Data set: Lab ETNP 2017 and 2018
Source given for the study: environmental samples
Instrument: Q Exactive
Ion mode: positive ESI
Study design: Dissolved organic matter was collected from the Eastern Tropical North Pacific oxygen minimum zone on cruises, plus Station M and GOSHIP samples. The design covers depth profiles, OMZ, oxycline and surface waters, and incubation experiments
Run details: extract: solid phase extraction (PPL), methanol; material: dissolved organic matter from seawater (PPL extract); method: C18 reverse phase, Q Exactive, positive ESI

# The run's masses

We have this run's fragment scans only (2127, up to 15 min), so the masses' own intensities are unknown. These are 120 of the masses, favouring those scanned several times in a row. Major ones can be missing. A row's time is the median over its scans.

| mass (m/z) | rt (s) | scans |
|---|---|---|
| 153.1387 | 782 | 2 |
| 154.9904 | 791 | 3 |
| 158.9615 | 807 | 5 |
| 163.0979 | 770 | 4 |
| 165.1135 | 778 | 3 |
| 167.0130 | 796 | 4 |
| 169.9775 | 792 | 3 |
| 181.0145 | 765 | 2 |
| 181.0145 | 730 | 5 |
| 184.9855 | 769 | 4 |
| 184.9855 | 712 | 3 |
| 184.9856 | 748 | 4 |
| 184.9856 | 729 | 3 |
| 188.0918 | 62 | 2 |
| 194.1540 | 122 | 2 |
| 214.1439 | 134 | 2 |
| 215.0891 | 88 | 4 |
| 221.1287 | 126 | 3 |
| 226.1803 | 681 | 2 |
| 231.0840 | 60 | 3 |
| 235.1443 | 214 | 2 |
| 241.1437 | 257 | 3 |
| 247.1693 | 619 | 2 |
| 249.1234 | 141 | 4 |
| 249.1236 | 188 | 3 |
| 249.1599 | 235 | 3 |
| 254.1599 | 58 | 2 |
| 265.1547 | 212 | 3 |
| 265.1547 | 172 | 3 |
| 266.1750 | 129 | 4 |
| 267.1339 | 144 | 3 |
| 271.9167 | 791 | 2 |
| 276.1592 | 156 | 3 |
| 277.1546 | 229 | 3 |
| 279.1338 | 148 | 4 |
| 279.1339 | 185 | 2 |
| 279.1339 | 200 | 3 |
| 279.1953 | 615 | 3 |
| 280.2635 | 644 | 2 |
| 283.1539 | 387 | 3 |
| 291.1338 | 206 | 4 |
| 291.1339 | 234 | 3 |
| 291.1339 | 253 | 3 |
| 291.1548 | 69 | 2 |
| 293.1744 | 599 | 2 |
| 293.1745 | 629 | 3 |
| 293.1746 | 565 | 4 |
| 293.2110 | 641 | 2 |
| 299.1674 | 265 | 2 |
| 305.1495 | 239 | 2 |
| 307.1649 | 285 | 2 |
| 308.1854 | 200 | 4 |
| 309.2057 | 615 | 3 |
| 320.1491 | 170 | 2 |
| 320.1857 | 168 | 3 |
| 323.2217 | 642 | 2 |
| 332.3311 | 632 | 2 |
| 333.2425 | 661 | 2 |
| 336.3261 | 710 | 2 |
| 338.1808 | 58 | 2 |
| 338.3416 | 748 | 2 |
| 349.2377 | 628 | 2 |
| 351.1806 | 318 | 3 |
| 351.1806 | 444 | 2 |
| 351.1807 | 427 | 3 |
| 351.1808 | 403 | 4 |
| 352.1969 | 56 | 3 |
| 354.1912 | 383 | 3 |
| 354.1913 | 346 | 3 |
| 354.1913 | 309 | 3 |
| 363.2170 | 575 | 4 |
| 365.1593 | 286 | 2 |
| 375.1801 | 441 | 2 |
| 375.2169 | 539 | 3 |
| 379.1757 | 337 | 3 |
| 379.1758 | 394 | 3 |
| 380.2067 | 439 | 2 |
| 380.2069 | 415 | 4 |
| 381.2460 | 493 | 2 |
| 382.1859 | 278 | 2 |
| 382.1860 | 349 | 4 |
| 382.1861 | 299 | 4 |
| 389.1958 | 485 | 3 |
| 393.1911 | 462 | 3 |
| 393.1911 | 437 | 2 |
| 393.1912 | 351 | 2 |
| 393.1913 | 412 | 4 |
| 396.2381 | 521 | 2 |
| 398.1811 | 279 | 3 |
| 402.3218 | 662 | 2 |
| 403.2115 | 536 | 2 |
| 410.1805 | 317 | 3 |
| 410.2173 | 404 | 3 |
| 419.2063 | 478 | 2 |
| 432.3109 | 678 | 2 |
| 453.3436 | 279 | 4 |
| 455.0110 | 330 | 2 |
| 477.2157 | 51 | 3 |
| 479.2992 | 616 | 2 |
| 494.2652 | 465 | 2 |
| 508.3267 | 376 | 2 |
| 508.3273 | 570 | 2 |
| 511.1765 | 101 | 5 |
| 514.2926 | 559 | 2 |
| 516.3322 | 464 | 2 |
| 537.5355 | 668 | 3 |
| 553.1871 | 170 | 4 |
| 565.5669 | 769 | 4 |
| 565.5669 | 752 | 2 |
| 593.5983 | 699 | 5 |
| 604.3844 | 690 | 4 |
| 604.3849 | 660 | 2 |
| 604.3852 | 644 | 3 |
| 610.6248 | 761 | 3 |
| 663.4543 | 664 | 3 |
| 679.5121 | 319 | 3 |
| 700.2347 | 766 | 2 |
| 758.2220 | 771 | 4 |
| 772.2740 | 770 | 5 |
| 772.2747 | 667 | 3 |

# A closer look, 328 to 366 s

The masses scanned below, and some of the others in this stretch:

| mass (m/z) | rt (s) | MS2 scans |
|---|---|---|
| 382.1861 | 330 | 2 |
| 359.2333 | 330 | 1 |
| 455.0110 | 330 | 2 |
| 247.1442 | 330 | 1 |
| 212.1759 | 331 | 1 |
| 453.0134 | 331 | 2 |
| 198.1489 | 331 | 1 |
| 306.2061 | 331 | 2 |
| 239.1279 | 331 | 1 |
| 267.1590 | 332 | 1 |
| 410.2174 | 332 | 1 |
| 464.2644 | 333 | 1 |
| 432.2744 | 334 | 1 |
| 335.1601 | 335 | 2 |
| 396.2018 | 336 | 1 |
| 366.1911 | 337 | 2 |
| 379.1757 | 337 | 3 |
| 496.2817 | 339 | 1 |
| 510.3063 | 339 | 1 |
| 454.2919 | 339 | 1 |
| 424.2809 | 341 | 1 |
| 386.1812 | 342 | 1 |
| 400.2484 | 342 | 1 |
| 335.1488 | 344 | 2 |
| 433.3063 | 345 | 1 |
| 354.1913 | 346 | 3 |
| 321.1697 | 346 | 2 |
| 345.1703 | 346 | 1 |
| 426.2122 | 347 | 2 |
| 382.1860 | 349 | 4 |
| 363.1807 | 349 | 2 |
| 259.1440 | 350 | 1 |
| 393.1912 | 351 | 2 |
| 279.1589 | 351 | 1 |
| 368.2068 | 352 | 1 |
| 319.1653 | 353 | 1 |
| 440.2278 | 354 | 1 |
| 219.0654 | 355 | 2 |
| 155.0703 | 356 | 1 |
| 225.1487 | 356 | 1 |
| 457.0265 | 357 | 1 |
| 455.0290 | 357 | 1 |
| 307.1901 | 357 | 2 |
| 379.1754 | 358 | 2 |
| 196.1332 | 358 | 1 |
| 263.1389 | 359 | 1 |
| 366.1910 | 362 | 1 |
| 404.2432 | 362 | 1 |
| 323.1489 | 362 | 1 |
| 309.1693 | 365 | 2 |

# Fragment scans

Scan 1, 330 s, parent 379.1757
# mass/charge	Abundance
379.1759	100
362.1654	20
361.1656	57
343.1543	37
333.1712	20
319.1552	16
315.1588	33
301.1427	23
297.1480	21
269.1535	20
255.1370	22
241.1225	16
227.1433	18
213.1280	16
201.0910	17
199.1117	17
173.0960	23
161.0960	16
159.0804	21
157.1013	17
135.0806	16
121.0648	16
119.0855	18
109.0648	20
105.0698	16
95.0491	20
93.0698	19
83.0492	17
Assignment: C20H27O7+; most likely C20H26O7 as [M+H]+. No structure assigned.
Peak assignments:
- 83.0492 C5H7O+
- 93.0698 C7H9+
- 95.0491 C6H7O+
- 105.0698 C8H9+
- 109.0648 C7H9O+
- 119.0855 C9H11+
- 121.0648 C8H9O+
- 157.1013 C12H13+
- 159.0804 C11H11O+
- 161.0960 C11H13O+
- 173.0960 C12H13O+
- 199.1117 C14H15O+
- 201.0910 C13H13O2+
- 213.1280 C15H17O+
- 227.1433 C16H19O+
- 241.1225 C16H17O2+
- 255.1370 C17H19O2+
- 269.1535 C18H21O2+
- 297.1480 C19H21O3+
- 301.1427 C18H21O4+ loss of C2H6O3
- 315.1588 C19H23O4+ loss of CH2O2 + H2O
- 343.1543 C20H23O5+ loss of 2 H2O
- 361.1656 C20H25O6+ loss of H2O
- 379.1759 C20H27O7+ precursor

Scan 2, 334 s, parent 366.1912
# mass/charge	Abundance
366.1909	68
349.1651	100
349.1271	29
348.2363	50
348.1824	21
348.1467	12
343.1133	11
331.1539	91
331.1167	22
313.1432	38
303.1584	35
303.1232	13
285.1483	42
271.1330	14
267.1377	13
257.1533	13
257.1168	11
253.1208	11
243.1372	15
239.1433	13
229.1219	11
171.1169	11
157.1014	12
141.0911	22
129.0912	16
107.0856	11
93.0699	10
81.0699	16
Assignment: C19H28NO6+; most likely C19H24O6 as [M+NH4]+. No structure assigned.
Peak assignments:
- 81.0699 C6H9+
- 93.0699 C7H9+
- 107.0856 C8H11+
- 129.0912 C7H13O2+
- 141.0911 C8H13O2+
- 157.1014 C12H13+
- 171.1169 C13H15+
- 229.1219 C15H17O2+
- 239.1433 C17H19O+
- 243.1372 C16H19O2+
- 257.1168 C16H17O3+
- 257.1533 C17H21O2+
- 267.1377 C18H19O2+
- 271.1330 C17H19O3+
- 285.1483 C18H21O3+
- 303.1232 C17H19O5+
- 303.1584 C18H23O4+ loss of CH5NO2
- 313.1432 C19H21O4+ loss of 2 H2O + NH3
- 331.1539 C19H23O5+ loss of H2O + NH3
- 349.1651 C19H25O6+ loss of NH3
- 366.1909 C19H28NO6+ precursor

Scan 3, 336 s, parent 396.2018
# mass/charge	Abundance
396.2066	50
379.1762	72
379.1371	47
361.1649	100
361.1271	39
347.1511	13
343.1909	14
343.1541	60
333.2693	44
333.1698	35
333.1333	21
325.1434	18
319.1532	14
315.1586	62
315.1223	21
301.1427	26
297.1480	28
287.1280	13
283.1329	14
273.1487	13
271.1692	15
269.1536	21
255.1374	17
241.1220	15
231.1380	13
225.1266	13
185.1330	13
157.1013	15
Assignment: Ion formula C20H30NO7+; adduct and structure open.
Peak assignments:
- 157.1013 C12H13+
- 185.1330 C14H17+
- 231.1380 C15H19O2+
- 255.1374 C17H19O2+
- 269.1536 C18H21O2+
- 271.1692 C18H23O2+
- 273.1487 C17H21O3+
- 283.1329 C18H19O3+
- 287.1280 C17H19O4+
- 297.1480 C19H21O3+
- 301.1427 C18H21O4+
- 315.1223 C18H19O5+
- 315.1586 C19H23O4+
- 319.1532 C18H23O5+ loss of C2H7NO2
- 325.1434 C20H21O4+
- 333.1333 C18H21O6+
- 333.1698 C19H25O5+ loss of CH5NO2
- 343.1541 C20H23O5+ loss of 2 H2O + NH3
- 361.1649 C20H25O6+ loss of H2O + NH3
- 379.1762 C20H27O7+ loss of NH3

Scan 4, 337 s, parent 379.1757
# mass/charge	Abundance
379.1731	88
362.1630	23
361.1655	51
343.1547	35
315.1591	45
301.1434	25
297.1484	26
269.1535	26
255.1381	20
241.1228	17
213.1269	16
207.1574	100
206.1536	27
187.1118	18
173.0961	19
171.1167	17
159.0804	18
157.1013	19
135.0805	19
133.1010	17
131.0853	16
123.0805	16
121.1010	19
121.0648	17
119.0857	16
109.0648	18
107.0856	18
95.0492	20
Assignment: C20H27O7+; most likely C20H26O7 as [M+H]+. No structure assigned.
Peak assignments:
- 95.0492 C6H7O+
- 107.0856 C8H11+
- 109.0648 C7H9O+
- 119.0857 C9H11+
- 121.0648 C8H9O+
- 123.0805 C8H11O+
- 131.0853 C10H11+
- 157.1013 C12H13+
- 159.0804 C11H11O+
- 171.1167 C13H15+
- 173.0961 C12H13O+
- 187.1118 C13H15O+
- 213.1269 C15H17O+
- 241.1228 C16H17O2+
- 255.1381 C17H19O2+
- 269.1535 C18H21O2+
- 297.1484 C19H21O3+
- 301.1434 C18H21O4+ loss of C2H6O3
- 315.1591 C19H23O4+ loss of CH2O2 + H2O
- 343.1547 C20H23O5+ loss of 2 H2O
- 361.1655 C20H25O6+ loss of H2O
- 379.1731 C20H27O7+ precursor

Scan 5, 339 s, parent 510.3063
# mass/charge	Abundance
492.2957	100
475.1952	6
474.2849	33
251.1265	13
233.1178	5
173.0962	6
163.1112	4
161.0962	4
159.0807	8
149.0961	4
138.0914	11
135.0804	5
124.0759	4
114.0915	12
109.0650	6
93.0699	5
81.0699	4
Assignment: Ion formula C27H44NO8+; adduct and structure open.
Peak assignments:
- 81.0699 C6H9+
- 93.0699 C7H9+
- 109.0650 C7H9O+
- 114.0915 C6H12NO+
- 124.0759 C7H10NO+
- 138.0914 C8H12NO+
- 149.0961 C10H13O+
- 159.0807 C11H11O+
- 161.0962 C11H13O+
- 163.1112 C11H15O+
- 173.0962 C12H13O+
- 233.1178 C14H17O3+
- 474.2849 C27H40NO6+ loss of 2 H2O
- 492.2957 C27H42NO7+ loss of H2O

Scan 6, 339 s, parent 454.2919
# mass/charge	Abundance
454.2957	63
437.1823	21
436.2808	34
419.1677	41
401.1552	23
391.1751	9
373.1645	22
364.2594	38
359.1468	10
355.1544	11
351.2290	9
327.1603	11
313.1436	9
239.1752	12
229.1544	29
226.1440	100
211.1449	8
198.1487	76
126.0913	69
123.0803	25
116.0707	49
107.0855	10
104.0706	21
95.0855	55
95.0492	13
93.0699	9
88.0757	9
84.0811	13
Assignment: Tentative formulas, best first: C23H40N3O6+, score 0.67. If right, neutral C23H39N3O6, [M+H]+. Assuming C23H40N3O6+: fragments: 436.2808 C23H38N3O5+, 364.2594 C20H34N3O3+, 239.1752 C13H23N2O2+, 229.1544 C11H21N2O3+, 226.1440 C12H20NO3+, 211.1449 C11H19N2O2+, 198.1487 C11H20NO2+, 126.0913 C7H12NO+, 123.0803 C8H11O+, 116.0707 C5H10NO2+, 107.0855 C8H11+, 104.0706 C4H10NO2+, 95.0855 C7H11+, 95.0492 C6H7O+, 93.0699 C7H9+, 88.0757 C4H10NO+, 84.0811 C5H10N+. Neutral losses: H2O to 436.2808.

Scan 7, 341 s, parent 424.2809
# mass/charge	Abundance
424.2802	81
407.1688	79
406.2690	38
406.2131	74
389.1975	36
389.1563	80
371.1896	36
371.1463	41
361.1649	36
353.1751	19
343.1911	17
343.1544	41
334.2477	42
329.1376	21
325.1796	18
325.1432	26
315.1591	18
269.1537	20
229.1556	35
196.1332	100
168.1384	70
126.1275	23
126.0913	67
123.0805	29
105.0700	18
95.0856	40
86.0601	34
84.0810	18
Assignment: Ion formula probably C22H38N3O5+.
Peak assignments:
- 84.0810 C5H10N+
- 86.0601 C4H8NO+
- 95.0856 C7H11+
- 105.0700 C8H9+
- 123.0805 C8H11O+
- 126.0913 C7H12NO+
- 126.1275 C8H16N+
- 168.1384 C10H18NO+
- 196.1332 C11H18NO2+
- 334.2477 C19H32N3O2+ loss of C3H6O3
- 406.2690 C22H36N3O4+ loss of H2O
- 424.2802 C22H38N3O5+ precursor

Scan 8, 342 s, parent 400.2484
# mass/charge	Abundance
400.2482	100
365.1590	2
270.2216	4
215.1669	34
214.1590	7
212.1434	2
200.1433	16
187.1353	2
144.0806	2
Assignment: Ion formula probably C24H34NO4+.
Peak assignments:
- 144.0806 C10H10N+
- 200.1433 C14H18N+
- 212.1434 C15H18N+
- 214.1590 C15H20N+
- 215.1669 C15H21N+•
- 270.2216 C19H28N+
- 400.2482 C24H34NO4+ precursor

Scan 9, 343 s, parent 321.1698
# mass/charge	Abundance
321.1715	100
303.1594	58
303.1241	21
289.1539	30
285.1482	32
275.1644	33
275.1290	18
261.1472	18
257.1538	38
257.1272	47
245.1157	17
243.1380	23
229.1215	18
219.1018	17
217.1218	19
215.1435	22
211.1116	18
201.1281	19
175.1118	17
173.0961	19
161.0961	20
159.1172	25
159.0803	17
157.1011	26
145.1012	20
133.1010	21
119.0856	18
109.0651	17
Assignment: Neutral losses: H2O to 303.1594, 2 H2O to 285.1482, CH2O2 to 275.1644, CH2O2 + H2O to 257.1538. Low-mass fragments fit 159.1172 C12H15+, 157.1011 C12H13+, 119.0856 C9H11+, 109.0651 C7H9O+.

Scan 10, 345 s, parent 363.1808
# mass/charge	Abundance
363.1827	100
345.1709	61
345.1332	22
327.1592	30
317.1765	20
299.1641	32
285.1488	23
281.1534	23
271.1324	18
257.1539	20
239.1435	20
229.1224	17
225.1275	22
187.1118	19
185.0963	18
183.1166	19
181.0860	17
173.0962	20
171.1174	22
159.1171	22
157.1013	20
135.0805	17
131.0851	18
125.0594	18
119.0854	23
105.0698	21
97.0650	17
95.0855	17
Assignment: Neutral losses: H2O to 345.1709, 2 H2O to 327.1592, CH2O2 + H2O to 299.1641, C6H12O6 to 183.1166. Low-mass fragments fit 171.1174 C13H15+, 159.1171 C12H15+, 157.1013 C12H13+, 131.0851 C10H11+, 125.0594 C7H9O2+, 119.0854 C9H11+, 105.0698 C8H9+, 97.0650 C6H9O+, 95.0855 C7H11+.

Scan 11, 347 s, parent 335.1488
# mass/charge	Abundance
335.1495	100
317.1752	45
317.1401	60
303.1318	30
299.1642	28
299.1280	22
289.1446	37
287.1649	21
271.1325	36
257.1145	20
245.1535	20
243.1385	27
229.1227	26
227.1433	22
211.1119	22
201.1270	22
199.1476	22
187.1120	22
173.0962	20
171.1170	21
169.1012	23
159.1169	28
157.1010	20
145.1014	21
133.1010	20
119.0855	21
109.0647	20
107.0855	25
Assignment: C18H23O6+; most likely C18H22O6 as [M+H]+. No structure assigned.
Peak assignments:
- 107.0855 C8H11+
- 109.0647 C7H9O+
- 119.0855 C9H11+
- 157.1010 C12H13+
- 159.1169 C12H15+
- 169.1012 C13H13+
- 171.1170 C13H15+
- 173.0962 C12H13O+
- 187.1120 C13H15O+
- 199.1476 C15H19+
- 201.1270 C14H17O+
- 211.1119 C15H15O+
- 227.1433 C16H19O+
- 229.1227 C15H17O2+
- 243.1385 C16H19O2+ loss of C2H4O4
- 245.1535 C16H21O2+ loss of C2H2O4
- 271.1325 C17H19O3+ loss of CH2O2 + H2O
- 299.1280 C18H19O4+ loss of 2 H2O
- 335.1495 C18H23O6+ precursor

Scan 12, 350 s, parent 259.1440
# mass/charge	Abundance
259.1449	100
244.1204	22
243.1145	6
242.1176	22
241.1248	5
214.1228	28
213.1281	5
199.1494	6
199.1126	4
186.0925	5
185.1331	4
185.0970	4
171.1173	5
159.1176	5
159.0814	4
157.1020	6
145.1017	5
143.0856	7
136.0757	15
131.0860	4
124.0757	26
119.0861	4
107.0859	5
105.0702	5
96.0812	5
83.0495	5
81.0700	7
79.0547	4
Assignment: C15H19N2O2+; most likely C15H18N2O2 as [M+H]+. No structure assigned.
Peak assignments:
- 79.0547 C6H7+
- 81.0700 C6H9+
- 83.0495 C5H7O+
- 96.0812 C6H10N+
- 105.0702 C8H9+
- 107.0859 C8H11+
- 119.0861 C9H11+
- 124.0757 C7H10NO+
- 131.0860 C10H11+
- 136.0757 C8H10NO+
- 143.0856 C11H11+
- 157.1020 C12H13+
- 159.1176 C12H15+
- 171.1173 C13H15+ loss of C2H4N2O2
- 185.0970 C13H13O+ loss of C2H6N2O
- 185.1331 C14H17+ loss of CH2N2O2
- 199.1126 C14H15O+ loss of CH4N2O
- 214.1228 C14H16NO+ loss of CH3NO
- 242.1176 C15H16NO2+ loss of NH3
- 244.1204 C14H16N2O2+•
- 259.1449 C15H19N2O2+ precursor

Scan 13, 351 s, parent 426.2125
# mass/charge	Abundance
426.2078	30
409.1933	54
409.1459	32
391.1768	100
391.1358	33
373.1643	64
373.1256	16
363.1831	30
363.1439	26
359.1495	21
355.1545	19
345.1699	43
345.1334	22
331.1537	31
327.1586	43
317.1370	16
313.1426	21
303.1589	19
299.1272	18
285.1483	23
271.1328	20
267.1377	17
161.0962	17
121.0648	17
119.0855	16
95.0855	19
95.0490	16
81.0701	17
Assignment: C21H32NO8+; most likely C21H28O8 as [M+NH4]+. No structure assigned.
Peak assignments:
- 81.0701 C6H9+
- 95.0490 C6H7O+
- 95.0855 C7H11+
- 119.0855 C9H11+
- 121.0648 C8H9O+
- 161.0962 C11H13O+
- 267.1377 C18H19O2+
- 285.1483 C18H21O3+
- 299.1272 C18H19O4+
- 303.1589 C18H23O4+
- 313.1426 C19H21O4+
- 327.1586 C20H23O4+
- 331.1537 C19H23O5+
- 345.1334 C19H21O6+
- 345.1699 C20H25O5+
- 355.1545 C21H23O5+
- 359.1495 C20H23O6+
- 363.1439 C19H23O7+
- 373.1643 C21H25O6+ loss of 2 H2O + NH3
- 426.2078 C21H32NO8+ precursor

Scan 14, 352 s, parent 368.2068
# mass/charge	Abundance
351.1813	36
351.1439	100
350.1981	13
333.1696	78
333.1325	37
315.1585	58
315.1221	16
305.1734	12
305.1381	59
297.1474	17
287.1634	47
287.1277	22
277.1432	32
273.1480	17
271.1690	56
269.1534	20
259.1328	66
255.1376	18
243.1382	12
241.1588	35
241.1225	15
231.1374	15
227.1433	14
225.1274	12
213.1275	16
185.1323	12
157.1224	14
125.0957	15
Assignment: C19H30NO6+; most likely C19H26O6 as [M+NH4]+. No structure assigned.
Peak assignments:
- 125.0957 C8H13O+
- 157.1224 C9H17O2+
- 185.1323 C14H17+
- 225.1274 C16H17O+
- 227.1433 C16H19O+
- 231.1374 C15H19O2+
- 241.1225 C16H17O2+
- 241.1588 C17H21O+
- 243.1382 C16H19O2+
- 255.1376 C17H19O2+
- 259.1328 C16H19O3+
- 269.1534 C18H21O2+
- 271.1690 C18H23O2+
- 273.1480 C17H21O3+
- 277.1432 C16H21O4+ loss of C3H9NO2
- 287.1277 C17H19O4+
- 287.1634 C18H23O3+
- 297.1474 C19H21O3+
- 305.1381 C17H21O5+
- 315.1585 C19H23O4+ loss of 2 H2O + NH3
- 333.1696 C19H25O5+ loss of H2O + NH3
- 351.1813 C19H27O6+ loss of NH3

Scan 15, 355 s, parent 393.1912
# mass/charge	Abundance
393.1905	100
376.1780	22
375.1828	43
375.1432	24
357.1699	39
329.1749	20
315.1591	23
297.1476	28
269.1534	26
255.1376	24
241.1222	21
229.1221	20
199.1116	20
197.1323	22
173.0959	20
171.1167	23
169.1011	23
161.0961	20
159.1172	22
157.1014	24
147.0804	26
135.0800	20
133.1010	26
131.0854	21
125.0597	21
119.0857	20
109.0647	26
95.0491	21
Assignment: Ion formula probably C21H29O7+.
Peak assignments:
- 95.0491 C6H7O+
- 109.0647 C7H9O+
- 119.0857 C9H11+
- 125.0597 C7H9O2+
- 131.0854 C10H11+
- 147.0804 C10H11O+
- 157.1014 C12H13+
- 159.1172 C12H15+
- 161.0961 C11H13O+
- 169.1011 C13H13+
- 171.1167 C13H15+
- 173.0959 C12H13O+
- 197.1323 C15H17+
- 199.1116 C14H15O+
- 229.1221 C15H17O2+
- 241.1222 C16H17O2+
- 255.1376 C17H19O2+
- 269.1534 C18H21O2+
- 297.1476 C19H21O3+
- 315.1591 C19H23O4+ loss of C2H6O3
- 329.1749 C20H25O4+ loss of CH2O2 + H2O
- 357.1699 C21H25O5+ loss of 2 H2O
- 393.1905 C21H29O7+ precursor

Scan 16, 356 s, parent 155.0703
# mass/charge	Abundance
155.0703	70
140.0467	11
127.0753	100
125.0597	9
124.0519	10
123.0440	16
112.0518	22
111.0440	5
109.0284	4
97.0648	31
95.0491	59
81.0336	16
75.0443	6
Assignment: Ion formula C8H11O3+; adduct and structure open.
Peak assignments:
- 75.0443 C3H7O2+ loss of C5H4O
- 81.0336 C5H5O+ loss of C3H6O2
- 95.0491 C6H7O+ loss of C2H4O2
- 97.0648 C6H9O+ loss of C2H2O2
- 109.0284 C6H5O2+ loss of C2H6O
- 111.0440 C6H7O2+ loss of C2H4O
- 123.0440 C7H7O2+ loss of CH4O
- 124.0519 C7H8O2+•
- 125.0597 C7H9O2+ loss of CH2O
- 127.0753 C7H11O2+ loss of CO
- 140.0467 C7H8O3+•
- 155.0703 C8H11O3+ precursor

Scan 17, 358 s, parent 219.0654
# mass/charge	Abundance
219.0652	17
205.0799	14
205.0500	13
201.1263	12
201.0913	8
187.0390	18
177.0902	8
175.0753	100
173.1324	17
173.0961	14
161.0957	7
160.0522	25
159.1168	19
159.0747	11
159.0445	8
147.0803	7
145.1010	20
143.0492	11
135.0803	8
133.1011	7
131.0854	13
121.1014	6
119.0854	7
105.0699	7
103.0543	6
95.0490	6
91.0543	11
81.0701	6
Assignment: C12H11O4+; most likely C12H10O4 as [M+H]+. No structure assigned.
Peak assignments:
- 91.0543 C7H7+
- 95.0490 C6H7O+
- 103.0543 C8H7+
- 105.0699 C8H9+
- 119.0854 C9H11+ loss of C3O4
- 131.0854 C10H11+ loss of C2O4
- 143.0492 C10H7O+ loss of C2H4O3
- 147.0803 C10H11O+ loss of C2O3
- 159.0445 C10H7O2+ loss of C2H4O2
- 160.0522 C10H8O2+•
- 175.0753 C11H11O2+ loss of CO2
- 187.0390 C11H7O3+ loss of CH4O
- 205.0500 C11H9O4+ loss of CH2
- 219.0652 C12H11O4+ precursor

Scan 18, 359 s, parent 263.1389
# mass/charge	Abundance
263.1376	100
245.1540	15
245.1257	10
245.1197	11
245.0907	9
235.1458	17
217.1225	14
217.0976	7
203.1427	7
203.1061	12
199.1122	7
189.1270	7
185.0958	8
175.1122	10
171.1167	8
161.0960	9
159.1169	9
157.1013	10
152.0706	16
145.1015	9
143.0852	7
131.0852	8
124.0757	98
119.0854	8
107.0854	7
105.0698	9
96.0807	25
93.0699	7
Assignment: Ion formula probably C14H19N2O3+.
Peak assignments:
- 93.0699 C7H9+
- 96.0807 C6H10N+
- 105.0698 C8H9+
- 107.0854 C8H11+
- 119.0854 C9H11+
- 124.0757 C7H10NO+
- 131.0852 C10H11+
- 143.0852 C11H11+
- 152.0706 C8H10NO2+
- 157.1013 C12H13+
- 159.1169 C12H15+
- 161.0960 C11H13O+
- 171.1167 C13H15+ loss of CH4N2O3
- 175.1122 C12H15O+ loss of C2H4N2O2
- 185.0958 C13H13O+ loss of CH6N2O2
- 189.1270 C13H17O+ loss of CH2N2O2
- 203.1061 C13H15O2+ loss of CH4N2O
- 217.0976 C12H13N2O2+ loss of C2H6O
- 263.1376 C14H19N2O3+ precursor

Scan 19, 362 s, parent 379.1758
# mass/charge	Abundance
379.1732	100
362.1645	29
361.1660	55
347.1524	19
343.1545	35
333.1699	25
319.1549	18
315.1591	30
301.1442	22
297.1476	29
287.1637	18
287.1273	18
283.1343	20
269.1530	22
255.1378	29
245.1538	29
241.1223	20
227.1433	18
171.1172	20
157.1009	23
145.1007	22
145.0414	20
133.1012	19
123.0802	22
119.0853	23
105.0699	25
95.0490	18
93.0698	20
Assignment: C20H27O7+; most likely C20H26O7 as [M+H]+. No structure assigned.
Peak assignments:
- 93.0698 C7H9+
- 95.0490 C6H7O+
- 105.0699 C8H9+
- 119.0853 C9H11+
- 123.0802 C8H11O+
- 157.1009 C12H13+
- 171.1172 C13H15+
- 227.1433 C16H19O+
- 241.1223 C16H17O2+
- 245.1538 C16H21O2+
- 255.1378 C17H19O2+
- 269.1530 C18H21O2+
- 287.1273 C17H19O4+ loss of C3H8O3
- 287.1637 C18H23O3+ loss of C2H4O4
- 297.1476 C19H21O3+
- 301.1442 C18H21O4+ loss of C2H6O3
- 315.1591 C19H23O4+ loss of CH2O2 + H2O
- 319.1549 C18H23O5+ loss of C2H4O2
- 333.1699 C19H25O5+ loss of CH2O2
- 343.1545 C20H23O5+ loss of 2 H2O
- 379.1732 C20H27O7+ precursor

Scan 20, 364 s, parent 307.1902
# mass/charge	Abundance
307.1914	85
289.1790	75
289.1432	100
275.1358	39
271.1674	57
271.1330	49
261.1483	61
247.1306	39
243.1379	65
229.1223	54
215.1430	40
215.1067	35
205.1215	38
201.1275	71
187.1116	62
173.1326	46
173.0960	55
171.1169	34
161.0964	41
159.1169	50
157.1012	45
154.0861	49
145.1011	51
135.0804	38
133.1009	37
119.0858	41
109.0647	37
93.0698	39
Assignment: Ion formula C18H27O4+; adduct and structure open.
Peak assignments:
- 93.0698 C7H9+
- 109.0647 C7H9O+
- 119.0858 C9H11+
- 157.1012 C12H13+
- 159.1169 C12H15+
- 161.0964 C11H13O+
- 171.1169 C13H15+
- 173.0960 C12H13O+
- 173.1326 C13H17+
- 187.1116 C13H15O+
- 201.1275 C14H17O+
- 205.1215 C13H17O2+
- 215.1430 C15H19O+ loss of C3H8O3
- 229.1223 C15H17O2+
- 243.1379 C16H19O2+
- 261.1483 C16H21O3+ loss of C2H6O
- 289.1790 C18H25O3+ loss of H2O
- 307.1914 C18H27O4+ precursor

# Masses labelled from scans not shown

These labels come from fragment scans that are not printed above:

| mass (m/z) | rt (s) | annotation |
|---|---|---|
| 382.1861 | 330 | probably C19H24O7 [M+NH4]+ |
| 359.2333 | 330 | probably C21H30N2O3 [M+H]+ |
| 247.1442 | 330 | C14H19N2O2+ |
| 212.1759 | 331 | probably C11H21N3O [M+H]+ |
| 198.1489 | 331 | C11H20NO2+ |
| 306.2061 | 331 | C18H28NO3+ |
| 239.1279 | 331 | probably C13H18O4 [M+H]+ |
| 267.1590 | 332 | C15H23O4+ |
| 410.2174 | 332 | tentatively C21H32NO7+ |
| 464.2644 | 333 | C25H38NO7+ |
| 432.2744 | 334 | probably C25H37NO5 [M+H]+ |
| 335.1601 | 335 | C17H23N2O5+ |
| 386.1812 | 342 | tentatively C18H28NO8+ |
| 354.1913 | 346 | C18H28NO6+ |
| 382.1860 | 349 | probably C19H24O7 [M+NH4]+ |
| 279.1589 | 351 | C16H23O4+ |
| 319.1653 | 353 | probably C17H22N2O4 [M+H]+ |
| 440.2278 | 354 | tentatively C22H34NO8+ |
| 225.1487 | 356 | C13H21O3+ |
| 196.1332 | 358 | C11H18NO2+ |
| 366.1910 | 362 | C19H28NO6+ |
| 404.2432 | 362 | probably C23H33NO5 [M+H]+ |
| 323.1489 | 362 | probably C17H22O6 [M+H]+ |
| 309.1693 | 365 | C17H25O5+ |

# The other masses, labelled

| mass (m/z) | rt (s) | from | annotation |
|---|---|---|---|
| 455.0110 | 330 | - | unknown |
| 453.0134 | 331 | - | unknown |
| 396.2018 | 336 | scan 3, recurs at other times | C20H30NO7+ (perhaps background, or a peak's tail) |
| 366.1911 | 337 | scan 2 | probably C19H24O6 [M+NH4]+ |
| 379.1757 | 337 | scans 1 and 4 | probably C20H26O7 [M+H]+ |
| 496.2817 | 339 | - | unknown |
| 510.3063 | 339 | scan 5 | C27H44NO8+ |
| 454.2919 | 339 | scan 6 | unknown |
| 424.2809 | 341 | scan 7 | tentatively C22H38N3O5+ |
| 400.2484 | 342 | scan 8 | tentatively C24H34NO4+ |
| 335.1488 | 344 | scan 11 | probably C18H22O6 [M+H]+ |
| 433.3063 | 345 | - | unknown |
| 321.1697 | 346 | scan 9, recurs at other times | unknown (perhaps background, or a peak's tail) |
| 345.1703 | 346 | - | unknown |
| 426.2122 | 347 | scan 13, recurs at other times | probably C21H28O8 [M+NH4]+ (perhaps background, or a peak's tail) |
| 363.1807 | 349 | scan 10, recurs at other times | unknown (perhaps background, or a peak's tail) |
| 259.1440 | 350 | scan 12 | probably C15H18N2O2 [M+H]+ |
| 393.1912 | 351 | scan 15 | tentatively C21H29O7+ |
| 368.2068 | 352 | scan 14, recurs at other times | probably C19H26O6 [M+NH4]+ (perhaps background, or a peak's tail) |
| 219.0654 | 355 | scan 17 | probably C12H10O4 [M+H]+ |
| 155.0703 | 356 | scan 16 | C8H11O3+ |
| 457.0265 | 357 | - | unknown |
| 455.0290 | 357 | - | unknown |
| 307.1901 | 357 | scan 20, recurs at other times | C18H27O4+ (perhaps background, or a peak's tail) |
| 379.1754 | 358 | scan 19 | probably C20H26O7 [M+H]+ |
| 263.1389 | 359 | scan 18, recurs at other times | tentatively C14H19N2O3+ (perhaps background, or a peak's tail) |